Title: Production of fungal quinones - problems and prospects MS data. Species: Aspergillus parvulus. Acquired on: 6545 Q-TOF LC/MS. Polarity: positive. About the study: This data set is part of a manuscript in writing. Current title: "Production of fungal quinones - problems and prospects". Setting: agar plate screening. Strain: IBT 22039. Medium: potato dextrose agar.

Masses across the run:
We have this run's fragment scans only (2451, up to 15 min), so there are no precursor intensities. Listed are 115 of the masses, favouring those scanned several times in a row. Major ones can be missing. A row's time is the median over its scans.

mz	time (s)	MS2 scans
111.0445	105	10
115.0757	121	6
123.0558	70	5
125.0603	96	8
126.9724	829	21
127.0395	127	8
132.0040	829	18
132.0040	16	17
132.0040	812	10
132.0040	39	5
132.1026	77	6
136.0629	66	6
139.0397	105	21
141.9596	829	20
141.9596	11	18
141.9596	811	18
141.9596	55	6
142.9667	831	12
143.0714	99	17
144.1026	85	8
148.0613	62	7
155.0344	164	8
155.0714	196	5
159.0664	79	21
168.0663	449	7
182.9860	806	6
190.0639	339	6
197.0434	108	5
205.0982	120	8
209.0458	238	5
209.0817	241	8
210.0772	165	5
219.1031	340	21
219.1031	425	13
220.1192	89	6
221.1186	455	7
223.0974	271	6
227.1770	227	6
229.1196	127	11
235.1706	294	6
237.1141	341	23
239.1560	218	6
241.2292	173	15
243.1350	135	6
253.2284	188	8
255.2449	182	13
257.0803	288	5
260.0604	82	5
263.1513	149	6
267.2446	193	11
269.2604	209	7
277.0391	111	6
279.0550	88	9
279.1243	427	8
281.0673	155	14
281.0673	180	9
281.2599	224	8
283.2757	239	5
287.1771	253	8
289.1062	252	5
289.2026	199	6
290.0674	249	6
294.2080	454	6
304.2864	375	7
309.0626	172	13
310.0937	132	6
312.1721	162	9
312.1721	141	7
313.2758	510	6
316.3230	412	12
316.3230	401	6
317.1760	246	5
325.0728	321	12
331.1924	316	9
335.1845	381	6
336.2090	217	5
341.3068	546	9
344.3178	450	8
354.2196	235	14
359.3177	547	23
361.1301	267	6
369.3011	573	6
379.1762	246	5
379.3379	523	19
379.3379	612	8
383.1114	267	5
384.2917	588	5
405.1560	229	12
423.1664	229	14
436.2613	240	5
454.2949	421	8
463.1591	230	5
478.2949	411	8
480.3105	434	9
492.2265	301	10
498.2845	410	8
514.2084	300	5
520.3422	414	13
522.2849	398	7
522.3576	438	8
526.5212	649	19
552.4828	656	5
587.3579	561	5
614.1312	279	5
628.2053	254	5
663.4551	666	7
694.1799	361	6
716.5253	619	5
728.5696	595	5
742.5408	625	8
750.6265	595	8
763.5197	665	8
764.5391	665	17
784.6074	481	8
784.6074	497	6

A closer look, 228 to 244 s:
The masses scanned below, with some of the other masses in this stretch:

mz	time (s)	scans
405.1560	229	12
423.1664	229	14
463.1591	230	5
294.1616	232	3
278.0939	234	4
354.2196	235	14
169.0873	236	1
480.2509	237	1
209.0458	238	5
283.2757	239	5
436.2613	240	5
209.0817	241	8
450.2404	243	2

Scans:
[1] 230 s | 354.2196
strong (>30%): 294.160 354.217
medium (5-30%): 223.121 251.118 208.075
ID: Likely formula C21H27N3O2 ([M+H]+, ion C21H28N3O2+). Class: Ergoline and derivatives.
Candidates for C21H27N3O2 [M+H]+, with the chance of each:
CC(C)OC(C)NC(=O)C1C=C2c3cccc4[nH]cc(c34)CC2N(C)C1 (in silico), p=21%
not listed, p=79%
Fragment ions:
354.217: C21H28N3O2+ precursor
223.121: C15H15N2+ loss of C6H13NO2
208.075: C14H10NO+ loss of C7H18N2O

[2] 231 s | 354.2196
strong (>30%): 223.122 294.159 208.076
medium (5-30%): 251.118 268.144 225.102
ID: Likely formula C21H27N3O2 ([M+H]+, ion C21H28N3O2+). Class: Ergoline and derivatives.
Candidates for C21H27N3O2 [M+H]+, with the chance of each:
CC(C)OC(C)NC(=O)C1C=C2c3cccc4[nH]cc(c34)CC2N(C)C1 (in silico), p=12%
CCCOC(C)NC(=O)C1C=C2c3cccc4[nH]cc(c34)CC2N(C)C1 (in silico), p=6%
not listed, p=82%
Fragment ions:
268.144: C18H20O2+•
225.102: C14H13N2O+ loss of C7H15NO
223.122: C15H15N2+ loss of C6H13NO2

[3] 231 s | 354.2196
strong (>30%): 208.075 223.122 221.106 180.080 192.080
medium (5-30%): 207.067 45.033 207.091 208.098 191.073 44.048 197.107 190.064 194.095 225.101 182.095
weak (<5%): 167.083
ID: Likely formula C21H27N3O2 ([M+H]+, ion C21H28N3O2+). Class: Ergoline and derivatives.
Candidates for C21H27N3O2 [M+H]+, with the chance of each:
CC(C)C(CO)NC(=O)C1C=C2c3cccc4[nH]cc(c34)CC2N(C)C1 (in silico), p=14%
CC(O)CC(C)NC(=O)C1C=C2c3cccc4[nH]cc(c34)CC2N(C)C1 (in silico), p=3%
not listed, p=83%
Fragment ions:
225.101: C14H13N2O+ loss of C7H15NO
223.122: C15H15N2+ loss of C6H13NO2
221.106: C15H13N2+ loss of C6H15NO2
208.098: C14H12N2+•
208.075: C14H10NO+ loss of C7H18N2O
207.091: C14H11N2+ loss of C7H17NO2
207.067: C14H9NO+•
197.107: C13H13N2+ loss of C8H15NO2
194.095: C14H12N+ loss of C7H16N2O2
192.080: C14H10N+ loss of C7H18N2O2
190.064: C14H8N+
182.095: C13H12N+ loss of C8H16N2O2
180.080: C13H10N+ loss of C8H18N2O2
167.083: C13H11+ loss of C8H17N3O2
45.033: C2H5O+
44.048: C2H6N+

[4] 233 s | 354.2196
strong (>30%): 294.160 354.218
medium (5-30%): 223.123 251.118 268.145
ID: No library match. Candidate ion formulas, none certain: C21H28N3O2+ 0.74. The first would be C21H27N3O2 as [M+H]+.

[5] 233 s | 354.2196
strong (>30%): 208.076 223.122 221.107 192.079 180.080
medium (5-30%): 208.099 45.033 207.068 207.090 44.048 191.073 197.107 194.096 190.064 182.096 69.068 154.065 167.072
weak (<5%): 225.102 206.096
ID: Likely formula C21H27N3O2 ([M+H]+, ion C21H28N3O2+). Class: Ergoline and derivatives.
Candidates for C21H27N3O2 [M+H]+, with the chance of each:
CC(C)C(CO)NC(=O)C1C=C2c3cccc4[nH]cc(c34)CC2N(C)C1 (in silico), p=14%
CC(O)CC(C)NC(=O)C1C=C2c3cccc4[nH]cc(c34)CC2N(C)C1 (in silico), p=3%
not listed, p=83%
Fragment ions:
225.102: C14H13N2O+ loss of C7H15NO
223.122: C15H15N2+ loss of C6H13NO2
221.107: C15H13N2+ loss of C6H15NO2
208.099: C14H12N2+•
207.090: C14H11N2+ loss of C7H17NO2
207.068: C14H9NO+•
206.096: C15H12N+ loss of C6H16N2O2
197.107: C13H13N2+ loss of C8H15NO2
194.096: C14H12N+ loss of C7H16N2O2
192.079: C14H10N+ loss of C7H18N2O2
190.064: C14H8N+
182.096: C13H12N+ loss of C8H16N2O2
180.080: C13H10N+ loss of C8H18N2O2
45.033: C2H5O+
44.048: C2H6N+

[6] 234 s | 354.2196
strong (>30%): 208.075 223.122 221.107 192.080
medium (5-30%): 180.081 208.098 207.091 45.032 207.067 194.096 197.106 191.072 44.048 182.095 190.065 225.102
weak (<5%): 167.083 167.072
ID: Likely formula C21H27N3O2 ([M+H]+, ion C21H28N3O2+). Class: Ergoline and derivatives.
Candidates for C21H27N3O2 [M+H]+, with the chance of each:
CC(C)C(CO)NC(=O)C1C=C2c3cccc4[nH]cc(c34)CC2N(C)C1 (in silico), p=14%
CC(O)CC(C)NC(=O)C1C=C2c3cccc4[nH]cc(c34)CC2N(C)C1 (in silico), p=3%
not listed, p=83%
Fragment ions:
225.102: C14H13N2O+ loss of C7H15NO
223.122: C15H15N2+ loss of C6H13NO2
221.107: C15H13N2+ loss of C6H15NO2
208.098: C14H12N2+•
208.075: C14H10NO+ loss of C7H18N2O
207.091: C14H11N2+ loss of C7H17NO2
207.067: C14H9NO+•
197.106: C13H13N2+ loss of C8H15NO2
194.096: C14H12N+ loss of C7H16N2O2
192.080: C14H10N+ loss of C7H18N2O2
190.065: C14H8N+
182.095: C13H12N+ loss of C8H16N2O2
45.032: C2H5O+
44.048: C2H6N+

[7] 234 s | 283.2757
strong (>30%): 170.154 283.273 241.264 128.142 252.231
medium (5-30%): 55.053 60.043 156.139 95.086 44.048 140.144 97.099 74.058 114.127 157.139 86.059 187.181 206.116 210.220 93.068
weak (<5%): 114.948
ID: Ion formula probably C17H35N2O+. This scan alone may not settle the call.

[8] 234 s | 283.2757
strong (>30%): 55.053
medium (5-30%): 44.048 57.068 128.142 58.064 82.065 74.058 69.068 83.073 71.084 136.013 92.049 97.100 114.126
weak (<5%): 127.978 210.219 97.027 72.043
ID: Likely formula C17H34N2O ([M+H]+, ion C17H35N2O+).
Fragment ions:
210.219: C14H28N+ loss of C3H7NO
128.142: C8H18N+ loss of C9H17NO
114.126: C7H16N+ loss of C10H19NO
97.100: C7H13+ loss of C10H22N2O
92.049: C6H6N+
82.065: C5H8N+
72.043: C3H6NO+
71.084: C5H11+
58.064: C3H8N+
55.053: C4H7+
44.048: C2H6N+

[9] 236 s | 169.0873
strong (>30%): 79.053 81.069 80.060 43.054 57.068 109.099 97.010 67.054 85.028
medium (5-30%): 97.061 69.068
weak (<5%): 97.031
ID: The ion is C9H13O3+. This scan alone may not settle the call.
Fragment ions:
85.028: C4H5O2+ loss of C5H8O
81.069: C6H9+ loss of C3H4O3
79.053: C6H7+ loss of C3H6O3
67.054: C5H7+ loss of C4H6O3
43.054: C3H7+ loss of C6H6O3

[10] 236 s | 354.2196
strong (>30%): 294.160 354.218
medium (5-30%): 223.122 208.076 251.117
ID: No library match. Candidate ion formulas, none certain: C21H28N3O2+ 0.83. The first would be C21H27N3O2 as [M+H]+. Assuming C21H28N3O2+: peaks explained: 251.117 C16H15N2O+, 223.122 C15H15N2+.

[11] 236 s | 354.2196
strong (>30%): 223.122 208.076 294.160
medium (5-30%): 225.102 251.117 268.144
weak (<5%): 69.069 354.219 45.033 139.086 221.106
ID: Likely formula C21H27N3O2 ([M+H]+, ion C21H28N3O2+). Class: Ergoline and derivatives.
Candidates for C21H27N3O2 [M+H]+, with the chance of each:
CC(C)OC(C)NC(=O)C1C=C2c3cccc4[nH]cc(c34)CC2N(C)C1 (in silico), p=12%
CCCOC(C)NC(=O)C1C=C2c3cccc4[nH]cc(c34)CC2N(C)C1 (in silico), p=6%
not listed, p=82%
Fragment ions:
354.219: C21H28N3O2+ precursor
294.160: C20H22O2+•
251.117: C16H15N2O+ loss of C5H13NO
225.102: C14H13N2O+ loss of C7H15NO
223.122: C15H15N2+ loss of C6H13NO2
221.106: C15H13N2+ loss of C6H15NO2
139.086: C7H11N2O+
69.069: C5H9+
45.033: C2H5O+

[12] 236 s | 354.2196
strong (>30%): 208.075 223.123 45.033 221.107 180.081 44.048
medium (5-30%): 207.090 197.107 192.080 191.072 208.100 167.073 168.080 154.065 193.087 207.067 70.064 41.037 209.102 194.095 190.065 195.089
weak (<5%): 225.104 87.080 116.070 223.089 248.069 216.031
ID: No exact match. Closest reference: Ergonovine, CC(CO)N=C(O)C1C=C2c3cccc4[nH]cc(c34)CC2N(C)C1 ([M+H]+ 326.1863), shifted by +28.0313 (+C2H4). Ion C21H28N3O2+, neutral C21H27N3O2. The link is tentative.
Fragment ions:
223.123: C15H15N2+ loss of C6H13NO2
208.075: C14H10NO+ loss of C7H18N2O
207.090: C14H11N2+ loss of C7H17NO2
197.107: C13H13N2+ loss of C8H15NO2
194.095: C14H12N+ loss of C7H16N2O2
192.080: C14H10N+ loss of C7H18N2O2
191.072: C14H9N+•
190.065: C14H8N+
168.080: C12H10N+ loss of C9H18N2O2
167.073: C12H9N+•
87.080: C5H11O+

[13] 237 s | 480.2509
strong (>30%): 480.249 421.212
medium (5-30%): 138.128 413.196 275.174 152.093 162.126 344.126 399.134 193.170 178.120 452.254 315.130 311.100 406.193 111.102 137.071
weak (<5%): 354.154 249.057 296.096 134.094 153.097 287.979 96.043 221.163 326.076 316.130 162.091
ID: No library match. No confident formula. By mass alone: 162.126 C11H16N+.

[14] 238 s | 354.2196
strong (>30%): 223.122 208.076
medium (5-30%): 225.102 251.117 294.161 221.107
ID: Likely formula C21H27N3O2 ([M+H]+, ion C21H28N3O2+).
Candidates for C21H27N3O2 [M+H]+, with the chance of each:
CC(C)OC(C)NC(=O)C1C=C2c3cccc4[nH]cc(c34)CC2N(C)C1 (in silico), p=12%
CCCOC(C)NC(=O)C1C=C2c3cccc4[nH]cc(c34)CC2N(C)C1 (in silico), p=6%
not listed, p=82%
Fragment ions:
294.161: C20H22O2+•
251.117: C16H15N2O+ loss of C5H13NO
225.102: C14H13N2O+ loss of C7H15NO
223.122: C15H15N2+ loss of C6H13NO2
221.107: C15H13N2+ loss of C6H15NO2

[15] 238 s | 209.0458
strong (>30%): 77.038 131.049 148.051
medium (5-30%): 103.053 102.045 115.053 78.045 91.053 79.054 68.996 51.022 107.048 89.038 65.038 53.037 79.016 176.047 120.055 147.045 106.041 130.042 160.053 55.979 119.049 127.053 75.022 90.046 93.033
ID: Ion formula probably C10H9O5+.
Fragment ions:
148.051: C9H8O2+•
131.049: C9H7O+ loss of CH2O4
120.055: C8H8O+•
119.049: C8H7O+ loss of C2H2O4
107.048: C7H7O+ loss of C3H2O4
106.041: C7H6O+•
103.053: C8H7+ loss of C2H2O5
102.045: C8H6+•
93.033: C6H5O+ loss of C4H4O4
91.053: C7H7+ loss of C3H2O5
89.038: C7H5+ loss of C3H4O5
79.054: C6H7+ loss of C4H2O5
79.016: C5H3O+ loss of C5H6O4
78.045: C6H6+•
77.038: C6H5+ loss of C4H4O5
68.996: C3HO2+ loss of C7H8O3
65.038: C5H5+ loss of C5H4O5
53.037: C4H5+ loss of C6H4O5
51.022: C4H3+ loss of C6H6O5

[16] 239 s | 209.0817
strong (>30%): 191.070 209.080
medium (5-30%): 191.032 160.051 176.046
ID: [M+H]+ of C11H12O4: 3,4-Dimethoxycinnamic acid, COc1ccc(C=CC(=O)O)cc1OC.
Candidates for C11H12O4 [M+H]+, with the chance of each:
3,4-Dimethoxycinnamic acid, COc1ccc(C=CC(=O)O)cc1OC, p=96%
not listed, p=4%
Fragment ions:
209.080: C11H13O4+ precursor
191.070: C11H11O3+ loss of H2O

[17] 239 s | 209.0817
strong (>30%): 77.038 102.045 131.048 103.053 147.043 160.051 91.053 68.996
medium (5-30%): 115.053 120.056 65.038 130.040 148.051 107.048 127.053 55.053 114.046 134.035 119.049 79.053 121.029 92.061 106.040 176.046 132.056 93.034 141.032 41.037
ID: The ion is C11H13O4+.
Fragment ions:
176.046: C10H8O3+•
160.051: C10H8O2+•
148.051: C9H8O2+•
147.043: C9H7O2+ loss of C2H6O2
134.035: C8H6O2+•
132.056: C9H8O+•
131.048: C9H7O+ loss of C2H6O3
130.040: C9H6O+•
127.053: C10H7+
120.056: C8H8O+•
119.049: C8H7O+ loss of C3H6O3
115.053: C9H7+ loss of C2H6O4
114.046: C9H6+•
107.048: C7H7O+ loss of C4H6O3
106.040: C7H6O+•
103.053: C8H7+ loss of C3H6O4
102.045: C8H6+•
93.034: C6H5O+ loss of C5H8O3
92.061: C7H8+•
91.053: C7H7+ loss of C4H6O4
79.053: C6H7+ loss of C5H6O4
77.038: C6H5+ loss of C5H8O4
68.996: C3HO2+ loss of C8H12O2
65.038: C5H5+ loss of C6H8O4
55.053: C4H7+ loss of C7H6O4

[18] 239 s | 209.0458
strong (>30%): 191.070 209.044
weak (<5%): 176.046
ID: Ion formula probably C10H9O5+. This scan alone may not settle the call. Some main peaks are unassigned, so the spectrum may be mixed.

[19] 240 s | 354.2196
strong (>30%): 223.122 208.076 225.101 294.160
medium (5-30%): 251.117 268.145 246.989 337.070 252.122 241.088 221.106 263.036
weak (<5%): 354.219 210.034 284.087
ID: Likely formula C21H27N3O2 ([M+H]+, ion C21H28N3O2+). Class: Ergoline and derivatives.
Candidates for C21H27N3O2 [M+H]+, with the chance of each:
CC(C)OC(C)NC(=O)C1C=C2c3cccc4[nH]cc(c34)CC2N(C)C1 (in silico), p=12%
CCCOC(C)NC(=O)C1C=C2c3cccc4[nH]cc(c34)CC2N(C)C1 (in silico), p=6%
not listed, p=82%
Fragment ions:
354.219: C21H28N3O2+ precursor
294.160: C20H22O2+•
268.145: C18H20O2+•
251.117: C16H15N2O+ loss of C5H13NO
225.101: C14H13N2O+ loss of C7H15NO
223.122: C15H15N2+ loss of C6H13NO2
221.106: C15H13N2+ loss of C6H15NO2

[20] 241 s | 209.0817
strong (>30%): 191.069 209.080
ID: The ion is C11H13O4+.
Fragment ions:
209.080: C11H13O4+ precursor
191.069: C11H11O3+ loss of H2O

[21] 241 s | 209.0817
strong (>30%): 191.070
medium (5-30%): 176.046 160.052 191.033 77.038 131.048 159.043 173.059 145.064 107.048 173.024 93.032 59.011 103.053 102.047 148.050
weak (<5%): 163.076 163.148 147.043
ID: The ion is C11H13O4+.
Fragment ions:
191.070: C11H11O3+ loss of H2O
176.046: C10H8O3+•
173.059: C11H9O2+ loss of 2 H2O
160.052: C10H8O2+•
159.043: C10H7O2+
147.043: C9H7O2+ loss of C2H6O2
145.064: C10H9O+ loss of CH2O2 + H2O
131.048: C9H7O+ loss of C2H6O3
107.048: C7H7O+ loss of C4H6O3
103.053: C8H7+ loss of C3H6O4
77.038: C6H5+ loss of C5H8O4

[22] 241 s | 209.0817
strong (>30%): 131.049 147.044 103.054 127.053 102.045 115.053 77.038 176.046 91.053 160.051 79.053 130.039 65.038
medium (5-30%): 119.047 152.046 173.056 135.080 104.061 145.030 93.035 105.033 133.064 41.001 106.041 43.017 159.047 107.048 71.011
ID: The ion is C11H13O4+.
Fragment ions:
176.046: C10H8O3+•
160.051: C10H8O2+•
152.046: C8H8O3+•
147.044: C9H7O2+ loss of C2H6O2
135.080: C9H11O+ loss of C2H2O3
133.064: C9H9O+ loss of C2H4O3
131.049: C9H7O+ loss of C2H6O3
130.039: C9H6O+•
127.053: C10H7+
115.053: C9H7+ loss of C2H6O4
107.048: C7H7O+ loss of C4H6O3
106.041: C7H6O+•
105.033: C7H5O+ loss of C4H8O3
104.061: C8H8+•
103.054: C8H7+ loss of C3H6O4
102.045: C8H6+•
91.053: C7H7+ loss of C4H6O4
79.053: C6H7+ loss of C5H6O4
77.038: C6H5+ loss of C5H8O4
71.011: C3H3O2+ loss of C8H10O2
65.038: C5H5+ loss of C6H8O4
43.017: C2H3O+ loss of C9H10O3
41.001: C2HO+ loss of C9H12O3

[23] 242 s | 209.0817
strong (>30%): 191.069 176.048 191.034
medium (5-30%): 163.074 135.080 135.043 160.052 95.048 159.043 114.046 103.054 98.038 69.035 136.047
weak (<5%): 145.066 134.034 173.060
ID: The ion is C11H13O4+.
Candidates for C11H12O4 [M+H]+, with the chance of each:
6-Methoxymellein, COc1cc(O)c2c(c1)CC(C)OC2=O, p=7%
3-ethyl-7-hydroxy-6-methoxy-3H-2-benzofuran-1-one, CCC1OC(=O)c2c1ccc(OC)c2O, p=3%
not listed, p=90%
Fragment ions:
191.069: C11H11O3+ loss of H2O
163.074: C10H11O2+ loss of CH2O2
159.043: C10H7O2+
135.080: C9H11O+ loss of C2H2O3
135.043: C8H7O2+ loss of C3H6O2
114.046: C9H6+•
103.054: C8H7+ loss of C3H6O4
95.048: C6H7O+ loss of C5H6O3

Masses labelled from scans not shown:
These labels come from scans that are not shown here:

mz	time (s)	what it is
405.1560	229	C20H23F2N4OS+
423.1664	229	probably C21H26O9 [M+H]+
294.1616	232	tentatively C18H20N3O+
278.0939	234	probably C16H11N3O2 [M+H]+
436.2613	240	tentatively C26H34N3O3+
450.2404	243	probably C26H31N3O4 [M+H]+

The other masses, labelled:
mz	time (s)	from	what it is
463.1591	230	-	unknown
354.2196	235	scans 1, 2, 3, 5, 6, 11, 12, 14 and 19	probably C21H27N3O2 [M+H]+
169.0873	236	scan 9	probably C9H13O3+
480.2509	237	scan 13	unknown
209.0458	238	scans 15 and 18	tentatively C10H9O5+
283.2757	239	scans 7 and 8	probably C17H34N2O [M+H]+
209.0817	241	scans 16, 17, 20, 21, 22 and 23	3,4-Dimethoxycinnamic acid, C11H12O4 [M+H]+